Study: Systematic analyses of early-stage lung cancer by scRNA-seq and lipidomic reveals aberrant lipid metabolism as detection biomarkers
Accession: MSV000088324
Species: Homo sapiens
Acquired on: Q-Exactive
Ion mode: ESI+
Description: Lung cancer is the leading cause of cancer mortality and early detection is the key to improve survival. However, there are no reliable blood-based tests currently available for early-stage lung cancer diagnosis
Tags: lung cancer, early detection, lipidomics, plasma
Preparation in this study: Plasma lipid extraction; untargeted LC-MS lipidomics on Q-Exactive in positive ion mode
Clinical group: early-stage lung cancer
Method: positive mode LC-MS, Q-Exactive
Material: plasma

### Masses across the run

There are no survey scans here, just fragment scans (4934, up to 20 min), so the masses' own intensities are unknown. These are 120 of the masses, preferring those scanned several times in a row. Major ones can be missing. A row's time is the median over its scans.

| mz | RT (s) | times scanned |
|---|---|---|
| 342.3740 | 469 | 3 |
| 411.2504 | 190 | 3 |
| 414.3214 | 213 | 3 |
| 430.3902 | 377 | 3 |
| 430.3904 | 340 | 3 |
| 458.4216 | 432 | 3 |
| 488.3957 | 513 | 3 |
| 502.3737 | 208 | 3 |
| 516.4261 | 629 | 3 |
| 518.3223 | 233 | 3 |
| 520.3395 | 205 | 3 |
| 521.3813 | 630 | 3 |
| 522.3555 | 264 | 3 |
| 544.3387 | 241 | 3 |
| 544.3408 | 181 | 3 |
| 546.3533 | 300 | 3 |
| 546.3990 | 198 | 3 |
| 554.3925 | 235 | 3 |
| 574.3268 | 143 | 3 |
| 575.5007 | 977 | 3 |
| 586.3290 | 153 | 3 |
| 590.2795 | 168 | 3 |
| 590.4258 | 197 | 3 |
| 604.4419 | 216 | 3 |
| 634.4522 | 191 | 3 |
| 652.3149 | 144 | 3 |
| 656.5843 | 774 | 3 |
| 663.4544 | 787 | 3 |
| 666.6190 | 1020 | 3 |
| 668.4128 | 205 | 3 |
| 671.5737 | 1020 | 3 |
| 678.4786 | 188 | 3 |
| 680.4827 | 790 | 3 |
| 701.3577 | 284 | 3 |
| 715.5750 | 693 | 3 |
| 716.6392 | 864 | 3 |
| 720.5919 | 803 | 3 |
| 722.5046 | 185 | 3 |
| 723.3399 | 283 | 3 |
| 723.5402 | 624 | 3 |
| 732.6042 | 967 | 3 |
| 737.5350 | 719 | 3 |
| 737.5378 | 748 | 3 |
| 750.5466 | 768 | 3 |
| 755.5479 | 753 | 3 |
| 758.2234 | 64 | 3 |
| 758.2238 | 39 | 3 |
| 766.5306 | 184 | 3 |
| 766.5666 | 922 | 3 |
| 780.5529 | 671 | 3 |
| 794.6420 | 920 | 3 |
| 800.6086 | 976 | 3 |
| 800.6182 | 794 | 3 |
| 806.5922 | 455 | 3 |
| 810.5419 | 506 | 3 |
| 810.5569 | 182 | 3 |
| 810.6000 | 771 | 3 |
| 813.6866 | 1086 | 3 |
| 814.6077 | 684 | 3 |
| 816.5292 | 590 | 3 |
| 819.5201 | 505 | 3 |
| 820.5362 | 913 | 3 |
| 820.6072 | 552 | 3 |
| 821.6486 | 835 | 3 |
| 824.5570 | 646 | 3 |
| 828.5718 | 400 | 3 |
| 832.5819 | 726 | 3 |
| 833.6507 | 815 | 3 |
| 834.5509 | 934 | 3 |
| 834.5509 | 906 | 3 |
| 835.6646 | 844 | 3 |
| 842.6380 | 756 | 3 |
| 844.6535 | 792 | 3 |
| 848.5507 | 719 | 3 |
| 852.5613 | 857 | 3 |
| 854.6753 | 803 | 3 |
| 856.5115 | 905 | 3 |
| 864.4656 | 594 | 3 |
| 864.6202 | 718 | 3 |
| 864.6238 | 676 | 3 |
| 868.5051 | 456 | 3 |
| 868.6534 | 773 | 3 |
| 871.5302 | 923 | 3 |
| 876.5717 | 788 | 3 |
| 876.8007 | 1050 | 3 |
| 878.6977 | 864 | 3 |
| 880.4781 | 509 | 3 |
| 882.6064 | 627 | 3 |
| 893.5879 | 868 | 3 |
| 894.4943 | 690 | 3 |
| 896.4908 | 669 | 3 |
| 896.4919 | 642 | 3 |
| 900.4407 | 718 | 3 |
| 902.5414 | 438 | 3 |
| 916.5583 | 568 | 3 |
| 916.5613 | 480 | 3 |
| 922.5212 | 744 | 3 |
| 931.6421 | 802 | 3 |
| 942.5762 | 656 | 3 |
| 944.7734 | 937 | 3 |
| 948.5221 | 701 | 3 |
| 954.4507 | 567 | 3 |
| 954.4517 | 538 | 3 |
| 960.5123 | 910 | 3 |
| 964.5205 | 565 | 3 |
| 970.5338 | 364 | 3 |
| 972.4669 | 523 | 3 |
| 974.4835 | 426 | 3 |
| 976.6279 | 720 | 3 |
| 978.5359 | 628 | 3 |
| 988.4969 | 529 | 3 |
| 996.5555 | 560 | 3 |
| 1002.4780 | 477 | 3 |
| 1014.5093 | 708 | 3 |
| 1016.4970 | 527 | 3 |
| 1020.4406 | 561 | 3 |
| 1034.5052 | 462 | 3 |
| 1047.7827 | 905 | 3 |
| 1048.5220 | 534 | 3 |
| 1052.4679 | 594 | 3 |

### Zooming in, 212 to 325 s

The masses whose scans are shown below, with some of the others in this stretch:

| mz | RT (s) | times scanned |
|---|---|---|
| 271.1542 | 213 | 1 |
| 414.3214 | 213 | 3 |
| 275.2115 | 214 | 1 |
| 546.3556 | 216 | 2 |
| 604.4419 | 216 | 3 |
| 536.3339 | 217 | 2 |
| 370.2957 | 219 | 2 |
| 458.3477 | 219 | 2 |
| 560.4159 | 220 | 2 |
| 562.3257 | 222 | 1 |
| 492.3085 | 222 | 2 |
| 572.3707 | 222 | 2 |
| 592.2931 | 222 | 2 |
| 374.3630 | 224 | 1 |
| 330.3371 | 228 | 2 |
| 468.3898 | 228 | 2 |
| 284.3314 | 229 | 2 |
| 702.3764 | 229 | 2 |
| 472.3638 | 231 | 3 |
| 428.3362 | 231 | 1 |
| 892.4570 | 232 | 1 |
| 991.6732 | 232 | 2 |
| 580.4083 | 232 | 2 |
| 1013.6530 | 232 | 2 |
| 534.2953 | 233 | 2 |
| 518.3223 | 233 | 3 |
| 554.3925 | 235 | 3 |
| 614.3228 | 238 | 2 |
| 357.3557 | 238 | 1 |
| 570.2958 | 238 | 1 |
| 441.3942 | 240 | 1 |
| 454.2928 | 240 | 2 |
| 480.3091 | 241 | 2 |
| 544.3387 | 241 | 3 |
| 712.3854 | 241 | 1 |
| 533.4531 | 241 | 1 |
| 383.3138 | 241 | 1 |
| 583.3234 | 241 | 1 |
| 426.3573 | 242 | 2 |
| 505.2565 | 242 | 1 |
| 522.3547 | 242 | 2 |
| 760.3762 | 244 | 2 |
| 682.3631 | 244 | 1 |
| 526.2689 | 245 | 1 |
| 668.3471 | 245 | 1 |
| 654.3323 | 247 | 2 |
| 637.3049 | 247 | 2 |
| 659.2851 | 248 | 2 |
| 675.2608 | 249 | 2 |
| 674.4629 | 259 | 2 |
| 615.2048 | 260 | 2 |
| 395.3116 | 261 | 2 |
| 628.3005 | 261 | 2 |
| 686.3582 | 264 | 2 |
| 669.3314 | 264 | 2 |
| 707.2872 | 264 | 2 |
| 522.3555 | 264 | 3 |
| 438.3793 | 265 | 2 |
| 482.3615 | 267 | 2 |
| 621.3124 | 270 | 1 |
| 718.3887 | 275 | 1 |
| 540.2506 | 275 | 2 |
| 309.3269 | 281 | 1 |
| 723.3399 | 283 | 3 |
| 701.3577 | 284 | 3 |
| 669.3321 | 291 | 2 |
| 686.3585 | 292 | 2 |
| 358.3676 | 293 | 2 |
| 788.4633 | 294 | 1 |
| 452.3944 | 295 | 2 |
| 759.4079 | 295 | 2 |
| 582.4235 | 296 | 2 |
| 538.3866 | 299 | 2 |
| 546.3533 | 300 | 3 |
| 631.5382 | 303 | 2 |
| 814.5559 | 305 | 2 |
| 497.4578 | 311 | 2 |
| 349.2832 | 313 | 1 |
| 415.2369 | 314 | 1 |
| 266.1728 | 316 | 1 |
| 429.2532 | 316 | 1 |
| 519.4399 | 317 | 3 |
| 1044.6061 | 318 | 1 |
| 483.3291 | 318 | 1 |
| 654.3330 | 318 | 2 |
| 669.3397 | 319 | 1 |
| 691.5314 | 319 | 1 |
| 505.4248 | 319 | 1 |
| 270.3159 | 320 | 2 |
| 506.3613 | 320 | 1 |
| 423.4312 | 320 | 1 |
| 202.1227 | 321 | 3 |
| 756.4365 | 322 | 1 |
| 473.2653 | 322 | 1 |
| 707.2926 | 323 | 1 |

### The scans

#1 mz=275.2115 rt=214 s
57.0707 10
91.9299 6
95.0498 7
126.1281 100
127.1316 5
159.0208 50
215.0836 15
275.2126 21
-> Likely Ropivacaine, CCCN1CCCCC1C(=O)Nc1c(C)cccc1C or a close isomer (C17H26N2O, [M+H]+). Estimated probability 0.83. Likely class: Carboxylic acids and derivatives.
Peaks: 57.0707: C4H9+; 95.0498: C6H7O+; 126.1281: C8H16N+; 275.2126: C17H27N2O+ (precursor)
Candidates for C17H26N2O [M+H]+, with the chance of each: Ropivacaine, CCCN1CCCCC1C(=O)Nc1c(C)cccc1C, p=0.42; not listed, p=0.58

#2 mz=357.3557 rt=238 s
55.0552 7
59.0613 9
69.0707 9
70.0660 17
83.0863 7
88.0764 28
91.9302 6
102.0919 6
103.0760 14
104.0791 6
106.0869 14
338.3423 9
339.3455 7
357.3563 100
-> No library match. Formula: undetermined. Precursor loses H2O to 339.3455. Small ions: 106.0869 C4H12NO2+, 88.0764 C4H10NO+, 83.0863 C6H11+, 70.0660 C4H8N+, 69.0707 C5H9+, 59.0613 C2H7N2+, 55.0552 C4H7+.

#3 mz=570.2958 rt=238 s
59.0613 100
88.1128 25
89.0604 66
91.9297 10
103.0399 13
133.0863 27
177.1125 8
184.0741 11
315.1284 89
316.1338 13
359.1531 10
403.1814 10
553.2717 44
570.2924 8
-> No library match. Formula: undetermined. Precursor loses NH3 to 553.2717. Small ions: 103.0399 C4H7O3+, 89.0604 C4H9O2+, 88.1128 C5H14N+, 59.0613 C2H7N2+.

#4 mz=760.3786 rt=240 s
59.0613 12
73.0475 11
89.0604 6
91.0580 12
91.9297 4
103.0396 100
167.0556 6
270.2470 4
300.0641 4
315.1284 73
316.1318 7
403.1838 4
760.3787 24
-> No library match. Formula: undetermined. Small ions: 103.0396 C4H7O3+, 89.0604 C4H9O2+, 59.0613 C2H7N2+.

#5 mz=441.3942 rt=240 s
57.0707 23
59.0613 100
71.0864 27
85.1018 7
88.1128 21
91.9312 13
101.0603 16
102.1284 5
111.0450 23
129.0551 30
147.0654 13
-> Ion C27H53O4+, likely [M+H]+ of C27H52O4; structure open. Some main peaks are unassigned, so the spectrum may be mixed.

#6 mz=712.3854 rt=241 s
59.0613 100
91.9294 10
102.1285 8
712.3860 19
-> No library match. Formula: undetermined. Small ions: 102.1285 C6H16N+, 59.0613 C2H7N2+.

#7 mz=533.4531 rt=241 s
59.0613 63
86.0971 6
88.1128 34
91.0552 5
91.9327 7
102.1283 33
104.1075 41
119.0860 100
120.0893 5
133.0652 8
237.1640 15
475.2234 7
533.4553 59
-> The ion is C32H62NaO4+. This ion alone may not settle the call.

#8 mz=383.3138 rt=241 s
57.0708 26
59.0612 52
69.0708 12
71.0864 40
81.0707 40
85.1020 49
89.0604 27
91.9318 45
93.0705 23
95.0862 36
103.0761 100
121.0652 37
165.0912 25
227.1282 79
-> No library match. Formula: undetermined. Small ions: 95.0862 C7H11+, 93.0705 C7H9+, 89.0604 C4H9O2+, 85.1020 C6H13+, 81.0707 C6H9+, 71.0864 C5H11+, 69.0708 C5H9+, 59.0612 C2H7N2+, 57.0708 C4H9+.

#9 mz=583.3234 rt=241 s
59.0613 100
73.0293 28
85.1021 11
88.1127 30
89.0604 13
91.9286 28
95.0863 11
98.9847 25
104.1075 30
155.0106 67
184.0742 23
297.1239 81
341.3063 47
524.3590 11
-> Best ion formula, uncertain: C27H52O11P+.

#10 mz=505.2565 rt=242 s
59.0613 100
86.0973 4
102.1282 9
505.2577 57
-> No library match. Candidate ion formulas, none certain: C27H38KN4O3+, score 0.63. Top candidate: [M+K]+ of C27H38N4O3. If C27H38KN4O3+: fragments: 102.1282 C6H16N+, 86.0973 C5H12N+, 59.0613 C2H7N2+.

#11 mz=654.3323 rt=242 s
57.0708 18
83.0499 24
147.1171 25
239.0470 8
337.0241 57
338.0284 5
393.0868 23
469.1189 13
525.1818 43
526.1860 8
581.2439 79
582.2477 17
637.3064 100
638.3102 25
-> [M+NH4]+ of C33H50O8P2; best candidate, uncertain: CC(C)(C)c1ccc(OP2(=O)OCC3(CO2)COP(=O)(Oc2ccc(C(C)(C)C)cc2C(C)(C)C)OC3)c(C(C)(C)C)c1. Estimated probability 0.50.
Peaks: 57.0708: C4H9+; 83.0499: C5H7O+; 147.1171: C11H15+; 393.0868: C15H23O8P2+; 469.1189: C21H27O8P2+; 525.1818: C25H35O8P2+; 581.2439: C29H43O8P2+ loss of C4H11N; 637.3064: C33H51O8P2+ loss of NH3
Candidates for C33H50O8P2 [M+NH4]+, with the chance of each: CC(C)(C)c1ccc(OP2(=O)OCC3(CO2)COP(=O)(Oc2ccc(C(C)(C)C)cc2C(C)(C)C)OC3)c(C(C)(C)C)c1, p=0.50; not listed, p=0.50

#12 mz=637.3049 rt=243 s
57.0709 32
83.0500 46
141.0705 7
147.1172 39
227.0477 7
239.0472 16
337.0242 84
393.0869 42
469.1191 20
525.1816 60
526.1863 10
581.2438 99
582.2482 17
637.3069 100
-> Elutes with scan 11, and the two masses fit one molecule, C33H50O8P2, as [M+NH4]+ there and [M+H]+ here. That would make the ion C33H51O8P2+.
Peaks: 57.0709: C4H9+; 83.0500: C5H7O+; 141.0705: C11H9+; 147.1172: C11H15+; 227.0477: C10H12O4P+; 393.0869: C15H23O8P2+; 469.1191: C21H27O8P2+; 525.1816: C25H35O8P2+; 581.2438: C29H43O8P2+ loss of C4H8; 637.3069: C33H51O8P2+ (precursor)

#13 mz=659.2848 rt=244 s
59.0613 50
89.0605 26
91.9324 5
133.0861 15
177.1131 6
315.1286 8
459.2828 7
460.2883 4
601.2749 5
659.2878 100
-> Elutes with scan 11, and the two masses fit one molecule, C33H50O8P2, as [M+NH4]+ there and [M+Na]+ here. That would make the ion C33H50NaO8P2+.

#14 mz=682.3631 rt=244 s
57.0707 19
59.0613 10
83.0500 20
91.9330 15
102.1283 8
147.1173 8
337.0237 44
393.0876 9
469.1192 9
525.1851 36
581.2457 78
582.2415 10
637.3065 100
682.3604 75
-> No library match. Formula: undetermined. Precursor loses C2H7N to 637.3065. Small ions: 147.1173 C11H15+, 102.1283 C6H16N+, 59.0613 C2H7N2+, 57.0707 C4H9+.

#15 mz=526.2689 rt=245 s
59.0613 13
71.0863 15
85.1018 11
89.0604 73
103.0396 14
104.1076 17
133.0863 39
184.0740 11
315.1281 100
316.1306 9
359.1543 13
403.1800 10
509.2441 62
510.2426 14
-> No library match. Formula: undetermined. Precursor loses NH3 to 509.2441. Small ions: 104.1076 C5H14NO+, 103.0396 C4H7O3+, 89.0604 C4H9O2+, 85.1018 C6H13+, 71.0863 C5H11+, 59.0613 C2H7N2+.

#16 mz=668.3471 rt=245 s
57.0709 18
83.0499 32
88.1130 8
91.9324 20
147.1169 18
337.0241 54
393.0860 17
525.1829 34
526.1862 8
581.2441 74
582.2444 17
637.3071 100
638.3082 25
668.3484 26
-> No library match. Candidate ion formulas, none certain: C34H54NO10S+, score 0.08. Precursor loses CH5N to 637.3071. Small ions: 88.1130 C5H14N+, 57.0709 C4H9+.

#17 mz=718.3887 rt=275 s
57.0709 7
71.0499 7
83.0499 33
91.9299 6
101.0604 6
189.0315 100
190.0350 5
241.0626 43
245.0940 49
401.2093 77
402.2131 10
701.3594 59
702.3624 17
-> Ion C35H62NO10P2+, likely [M+NH4]+ of C35H58O10P2; structure open. Estimated probability 0.75.
Peaks: 57.0709: C4H9+; 71.0499: C4H7O+; 83.0499: C5H7O+; 101.0604: C5H9O2+; 189.0315: C7H10O4P+; 241.0626: C11H14O4P+; 245.0940: C11H18O4P+; 401.2093: C20H34O6P+; 701.3594: C35H59O10P2+ loss of NH3
Candidates for C35H58O10P2 [M+NH4]+, with the chance of each: COP(=O)(OCC(CO)(CO)COP(=O)(OC)Oc1ccc(C(C)(C)C)cc1C(C)(C)C)Oc1ccc(C(C)(C)C)cc1C(C)(C)C (in silico), p=0.13; not listed, p=0.87

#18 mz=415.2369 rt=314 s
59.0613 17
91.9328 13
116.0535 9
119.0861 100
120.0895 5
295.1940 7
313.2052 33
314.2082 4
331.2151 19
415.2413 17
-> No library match. Candidate ion formulas, none certain: C19H35N4O4S+, score 0.09. Small ions: 119.0861 C9H11+, 59.0613 C2H7N2+.

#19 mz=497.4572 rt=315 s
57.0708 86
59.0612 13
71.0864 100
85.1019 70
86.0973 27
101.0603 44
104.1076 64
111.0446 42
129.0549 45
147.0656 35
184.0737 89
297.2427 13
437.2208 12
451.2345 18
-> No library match. Formula: undetermined. Small ions: 104.1076 C5H14NO+, 86.0973 C5H12N+, 85.1019 C6H13+, 71.0864 C5H11+, 59.0612 C2H7N2+, 57.0708 C4H9+.

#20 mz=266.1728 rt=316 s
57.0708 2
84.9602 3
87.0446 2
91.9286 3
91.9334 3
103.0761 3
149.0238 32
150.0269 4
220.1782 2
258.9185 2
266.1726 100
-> The ion is C13H25NNaO3+. This ion alone may not settle the call.

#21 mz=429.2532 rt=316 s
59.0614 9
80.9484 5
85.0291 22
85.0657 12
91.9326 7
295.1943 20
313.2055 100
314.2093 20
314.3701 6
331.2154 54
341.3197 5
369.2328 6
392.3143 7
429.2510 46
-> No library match. Formula: undetermined. Small ions: 85.0291 C4H5O2+, 59.0614 C2H7N2+.

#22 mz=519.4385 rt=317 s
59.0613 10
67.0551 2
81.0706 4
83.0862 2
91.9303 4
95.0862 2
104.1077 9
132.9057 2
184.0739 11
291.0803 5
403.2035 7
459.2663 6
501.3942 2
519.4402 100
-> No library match. Formula: undetermined. Small ions: 104.1077 C5H14NO+, 95.0862 C7H11+, 83.0862 C6H11+, 81.0706 C6H9+, 67.0551 C5H7+, 59.0613 C2H7N2+.

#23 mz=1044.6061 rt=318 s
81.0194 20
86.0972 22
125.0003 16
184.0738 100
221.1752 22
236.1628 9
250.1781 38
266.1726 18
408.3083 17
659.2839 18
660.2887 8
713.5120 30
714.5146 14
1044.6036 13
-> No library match. Formula: undetermined. Small ions: 86.0972 C5H12N+.

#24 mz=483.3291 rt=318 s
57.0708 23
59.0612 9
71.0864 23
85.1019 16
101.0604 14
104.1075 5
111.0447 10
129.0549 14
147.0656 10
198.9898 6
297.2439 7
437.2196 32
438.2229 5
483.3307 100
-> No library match. Formula: undetermined. Small ions: 104.1075 C5H14NO+, 85.1019 C6H13+, 71.0864 C5H11+, 59.0612 C2H7N2+, 57.0708 C4H9+.

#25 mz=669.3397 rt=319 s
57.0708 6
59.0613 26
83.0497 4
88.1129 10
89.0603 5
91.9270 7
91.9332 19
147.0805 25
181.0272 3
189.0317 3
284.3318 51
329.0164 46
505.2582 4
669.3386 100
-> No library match. Formula: undetermined. Small ions: 89.0603 C4H9O2+, 88.1129 C5H14N+, 59.0613 C2H7N2+, 57.0708 C4H9+.

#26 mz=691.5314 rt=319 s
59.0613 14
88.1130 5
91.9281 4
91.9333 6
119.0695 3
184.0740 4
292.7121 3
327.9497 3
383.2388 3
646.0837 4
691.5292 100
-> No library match. Formula: undetermined. Small ions: 88.1130 C5H14N+, 59.0613 C2H7N2+.

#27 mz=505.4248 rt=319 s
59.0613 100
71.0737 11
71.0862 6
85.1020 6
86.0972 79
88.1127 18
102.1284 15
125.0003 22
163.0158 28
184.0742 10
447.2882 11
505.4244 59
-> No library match. Formula: undetermined. Small ions: 102.1284 C6H16N+, 88.1127 C5H14N+, 86.0972 C5H12N+, 85.1020 C6H13+, 71.0862 C5H11+, 59.0613 C2H7N2+.

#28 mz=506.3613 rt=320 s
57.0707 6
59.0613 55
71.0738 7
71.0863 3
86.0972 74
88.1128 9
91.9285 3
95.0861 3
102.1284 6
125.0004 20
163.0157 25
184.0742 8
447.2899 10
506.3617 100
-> Best ion formula, uncertain: C26H53NO6P+. Estimated probability 0.81. Likely class: Glycerophospholipids. A better scan would help confirm this.
Peaks: 57.0707: C4H9+; 71.0863: C5H11+; 86.0972: C5H12N+; 88.1128: C5H14N+; 95.0861: C7H11+; 102.1284: C6H16N+; 125.0004: C2H6O4P+; 163.0157: C5H8O4P+; 184.0742: C5H15NO4P+; 447.2899: C23H44O6P+ loss of C3H9N; 506.3617: C26H53NO6P+ (precursor)

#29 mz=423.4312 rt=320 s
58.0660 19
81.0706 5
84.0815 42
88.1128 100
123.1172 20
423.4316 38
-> Likely N-(2,2,6,6-tetramethylpiperidin-4-yl)octadecanamide, CCCCCCCCCCCCCCCCCC(=O)NC1CC(C)(C)NC(C)(C)C1 or a close isomer (C27H54N2O, [M+H]+). Estimated probability 0.74.
Peaks: 58.0660: C3H8N+; 81.0706: C6H9+; 84.0815: C5H10N+; 88.1128: C5H14N+; 123.1172: C9H15+; 423.4316: C27H55N2O+ (precursor)

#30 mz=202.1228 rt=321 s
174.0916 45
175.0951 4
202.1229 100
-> [M+H]+ of C13H15NO; best candidate, uncertain: 6-ethoxy-2,4-dimethylquinoline, CCOc1ccc2nc(C)cc(C)c2c1. Estimated probability 0.67.
Peaks: 174.0916: C11H12NO+ loss of C2H4; 202.1229: C13H16NO+ (precursor)
Candidates for C13H15NO [M+H]+, with the chance of each: 6-ethoxy-2,4-dimethylquinoline, CCOc1ccc2nc(C)cc(C)c2c1, p=0.67; not listed, p=0.33

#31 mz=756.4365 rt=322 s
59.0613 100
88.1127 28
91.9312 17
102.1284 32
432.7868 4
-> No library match. Formula: undetermined. Small ions: 102.1284 C6H16N+, 88.1127 C5H14N+, 59.0613 C2H7N2+.

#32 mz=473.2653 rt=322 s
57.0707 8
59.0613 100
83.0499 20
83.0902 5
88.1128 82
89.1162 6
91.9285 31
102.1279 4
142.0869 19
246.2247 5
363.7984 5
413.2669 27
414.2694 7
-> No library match. Formula: undetermined. Small ions: 88.1128 C5H14N+, 59.0613 C2H7N2+, 57.0707 C4H9+.

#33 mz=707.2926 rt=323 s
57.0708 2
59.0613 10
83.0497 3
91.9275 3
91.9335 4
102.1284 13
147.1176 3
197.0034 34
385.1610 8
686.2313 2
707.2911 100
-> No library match. Formula: undetermined. Small ions: 147.1176 C11H15+, 102.1284 C6H16N+, 59.0613 C2H7N2+, 57.0708 C4H9+.

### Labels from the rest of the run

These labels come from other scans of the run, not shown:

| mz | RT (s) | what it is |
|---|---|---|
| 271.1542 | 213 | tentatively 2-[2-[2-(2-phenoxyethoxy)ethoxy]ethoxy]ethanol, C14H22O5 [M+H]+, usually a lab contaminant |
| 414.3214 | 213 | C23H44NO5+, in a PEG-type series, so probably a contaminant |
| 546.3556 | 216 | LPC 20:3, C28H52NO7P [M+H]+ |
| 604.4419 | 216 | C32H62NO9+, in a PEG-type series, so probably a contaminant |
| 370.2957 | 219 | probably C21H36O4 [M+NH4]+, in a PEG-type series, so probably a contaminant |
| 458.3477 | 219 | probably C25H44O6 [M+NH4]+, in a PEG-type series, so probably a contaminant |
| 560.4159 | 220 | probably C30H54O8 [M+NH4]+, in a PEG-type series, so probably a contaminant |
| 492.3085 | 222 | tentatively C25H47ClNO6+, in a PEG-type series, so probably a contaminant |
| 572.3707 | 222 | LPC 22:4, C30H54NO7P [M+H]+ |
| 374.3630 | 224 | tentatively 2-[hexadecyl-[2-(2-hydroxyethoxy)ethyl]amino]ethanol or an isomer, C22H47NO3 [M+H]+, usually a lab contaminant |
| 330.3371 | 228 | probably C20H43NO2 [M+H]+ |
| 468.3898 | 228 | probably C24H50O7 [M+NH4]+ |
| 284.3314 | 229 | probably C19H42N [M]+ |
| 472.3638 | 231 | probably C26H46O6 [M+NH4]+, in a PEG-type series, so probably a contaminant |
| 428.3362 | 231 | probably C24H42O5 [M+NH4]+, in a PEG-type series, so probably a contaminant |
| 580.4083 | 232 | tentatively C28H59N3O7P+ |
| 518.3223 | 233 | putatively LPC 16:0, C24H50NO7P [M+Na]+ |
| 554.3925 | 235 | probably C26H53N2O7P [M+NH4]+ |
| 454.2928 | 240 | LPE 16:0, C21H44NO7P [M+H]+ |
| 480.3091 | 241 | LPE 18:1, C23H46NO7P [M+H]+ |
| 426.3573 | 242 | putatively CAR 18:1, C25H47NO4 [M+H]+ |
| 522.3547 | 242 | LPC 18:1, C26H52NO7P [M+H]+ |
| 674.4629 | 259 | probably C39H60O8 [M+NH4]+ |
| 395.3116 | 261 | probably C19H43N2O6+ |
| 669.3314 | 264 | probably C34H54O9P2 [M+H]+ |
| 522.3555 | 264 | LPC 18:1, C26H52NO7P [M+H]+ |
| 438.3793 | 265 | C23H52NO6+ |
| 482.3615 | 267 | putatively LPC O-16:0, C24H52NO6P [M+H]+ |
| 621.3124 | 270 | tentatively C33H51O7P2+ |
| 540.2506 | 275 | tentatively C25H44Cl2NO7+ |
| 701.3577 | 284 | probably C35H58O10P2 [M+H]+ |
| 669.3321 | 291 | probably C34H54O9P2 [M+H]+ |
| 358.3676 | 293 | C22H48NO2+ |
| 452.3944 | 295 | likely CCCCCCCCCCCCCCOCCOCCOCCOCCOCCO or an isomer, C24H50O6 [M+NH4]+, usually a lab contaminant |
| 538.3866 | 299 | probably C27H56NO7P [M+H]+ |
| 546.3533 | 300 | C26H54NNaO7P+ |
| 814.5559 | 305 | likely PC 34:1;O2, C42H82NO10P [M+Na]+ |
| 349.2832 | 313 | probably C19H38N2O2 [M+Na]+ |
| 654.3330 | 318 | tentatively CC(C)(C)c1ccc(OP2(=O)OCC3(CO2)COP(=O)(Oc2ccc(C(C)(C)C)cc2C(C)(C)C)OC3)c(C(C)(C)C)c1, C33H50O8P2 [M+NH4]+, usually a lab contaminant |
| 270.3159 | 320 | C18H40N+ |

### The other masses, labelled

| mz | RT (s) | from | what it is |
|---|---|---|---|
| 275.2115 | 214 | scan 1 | likely Ropivacaine or an isomer, C17H26N2O [M+H]+ |
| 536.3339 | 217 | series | probably a PEG-type polymer or detergent, in a series 44.026 Da apart in neutral mass |
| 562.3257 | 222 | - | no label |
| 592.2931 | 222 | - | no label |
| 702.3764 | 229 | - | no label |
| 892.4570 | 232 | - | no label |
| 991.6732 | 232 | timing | probably [2M+H]+ of the molecule that gives 518.3223 (putatively LPC 16:0) |
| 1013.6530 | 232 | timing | probably [2M+Na]+ of the molecule that gives 518.3223 (putatively LPC 16:0) |
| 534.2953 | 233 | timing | probably [M+K]+ of the molecule that gives 518.3223 (putatively LPC 16:0) |
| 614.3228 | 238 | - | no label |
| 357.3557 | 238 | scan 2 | no label |
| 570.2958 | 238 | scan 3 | no label |
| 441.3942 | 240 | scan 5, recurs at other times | probably C27H52O4 [M+H]+ (the spectrum may be mixed) (perhaps background, or a peak's tail) |
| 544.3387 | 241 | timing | probably [M+Na]+ of the molecule that gives 522.3547 (LPC 18:1) |
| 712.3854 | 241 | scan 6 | no label |
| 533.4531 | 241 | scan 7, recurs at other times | probably C32H62NaO4+ (perhaps background, or a peak's tail) |
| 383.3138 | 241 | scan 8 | no label |
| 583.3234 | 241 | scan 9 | tentatively C27H52O11P+ |
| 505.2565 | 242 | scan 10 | no label |
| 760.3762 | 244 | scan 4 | no label |
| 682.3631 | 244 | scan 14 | no label |
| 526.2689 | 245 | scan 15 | no label |
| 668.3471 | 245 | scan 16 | no label |
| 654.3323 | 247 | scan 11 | tentatively CC(C)(C)c1ccc(OP2(=O)OCC3(CO2)COP(=O)(Oc2ccc(C(C)(C)C)cc2C(C)(C)C)OC3)c(C(C)(C)C)c1, C33H50O8P2 [M+NH4]+, usually a lab contaminant |
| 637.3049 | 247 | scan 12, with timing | probably [M+H]+ of the molecule that gives 654.3323 (C33H50O8P2), usually a lab contaminant |
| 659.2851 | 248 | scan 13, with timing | probably [M+Na]+ of the molecule that gives 654.3323 (C33H50O8P2), usually a lab contaminant |
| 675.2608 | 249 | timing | probably [M+K]+ of the molecule that gives 654.3323 (C33H50O8P2), usually a lab contaminant |
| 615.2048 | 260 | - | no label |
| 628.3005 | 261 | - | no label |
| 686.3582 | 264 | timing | probably [M+NH4]+ of the molecule that gives 669.3314 (C34H54O9P2) |
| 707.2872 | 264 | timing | probably [M+K]+ of the molecule that gives 669.3314 (C34H54O9P2) |
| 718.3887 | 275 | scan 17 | probably C35H58O10P2 [M+NH4]+ |
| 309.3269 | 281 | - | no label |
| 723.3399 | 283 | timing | probably [M+Na]+ of the molecule that gives 701.3577 (C35H58O10P2) |
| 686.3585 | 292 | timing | probably [M+NH4]+ of the molecule that gives 669.3321 (C34H54O9P2) |
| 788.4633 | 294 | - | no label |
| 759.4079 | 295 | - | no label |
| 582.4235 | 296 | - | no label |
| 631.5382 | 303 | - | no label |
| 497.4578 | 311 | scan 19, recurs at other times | no label (perhaps background, or a peak's tail) |
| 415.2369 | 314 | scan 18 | no label |
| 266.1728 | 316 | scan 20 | probably C13H25NNaO3+ |
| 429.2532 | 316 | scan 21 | no label |
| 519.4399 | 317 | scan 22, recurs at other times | no label (perhaps background, or a peak's tail) |
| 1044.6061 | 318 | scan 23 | no label |
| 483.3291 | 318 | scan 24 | no label |
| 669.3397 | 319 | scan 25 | no label |
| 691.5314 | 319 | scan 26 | no label |
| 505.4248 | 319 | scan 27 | no label |
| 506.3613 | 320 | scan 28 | tentatively C26H53NO6P+ |
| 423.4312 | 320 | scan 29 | likely N-(2,2,6,6-tetramethylpiperidin-4-yl)octadecanamide or an isomer, C27H54N2O [M+H]+, usually a lab contaminant |
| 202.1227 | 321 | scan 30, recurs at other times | tentatively 6-ethoxy-2,4-dimethylquinoline, C13H15NO [M+H]+ (perhaps background, or a peak's tail) |
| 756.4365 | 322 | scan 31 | no label |
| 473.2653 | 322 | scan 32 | no label |
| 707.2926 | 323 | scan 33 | no label |

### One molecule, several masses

- At 233 s, 4 masses probably come from one molecule, putatively LPC 16:0 (C24H50NO7P): 518.3223 [M+Na]+, 534.2953 [M+K]+, 991.6732 [2M+H]+ and 1013.6530 [2M+Na]+.
- At 242 s, 2 masses probably come from one molecule, LPC 18:1 (C26H52NO7P): 522.3547 [M+H]+ and 544.3387 [M+Na]+.
- At 247 s, 4 masses probably come from one molecule, tentatively CC(C)(C)c1ccc(OP2(=O)OCC3(CO2)COP(=O)(Oc2ccc(C(C)(C)C)cc2C(C)(C)C)OC3)c(C(C)(C)C)c1 (C33H50O8P2), usually a lab contaminant: 654.3323 [M+NH4]+, 637.3049 [M+H]+, 659.2851 [M+Na]+ and 675.2608 [M+K]+.
- At 264 s, 3 masses probably come from one molecule, C34H54O9P2: 669.3314 [M+H]+, 686.3582 [M+NH4]+ and 707.2872 [M+K]+.
- At 284 s, 2 masses probably come from one molecule, C35H58O10P2: 701.3577 [M+H]+ and 723.3399 [M+Na]+.
- At 291 s, 2 masses probably come from one molecule, C34H54O9P2: 669.3321 [M+H]+ and 686.3585 [M+NH4]+.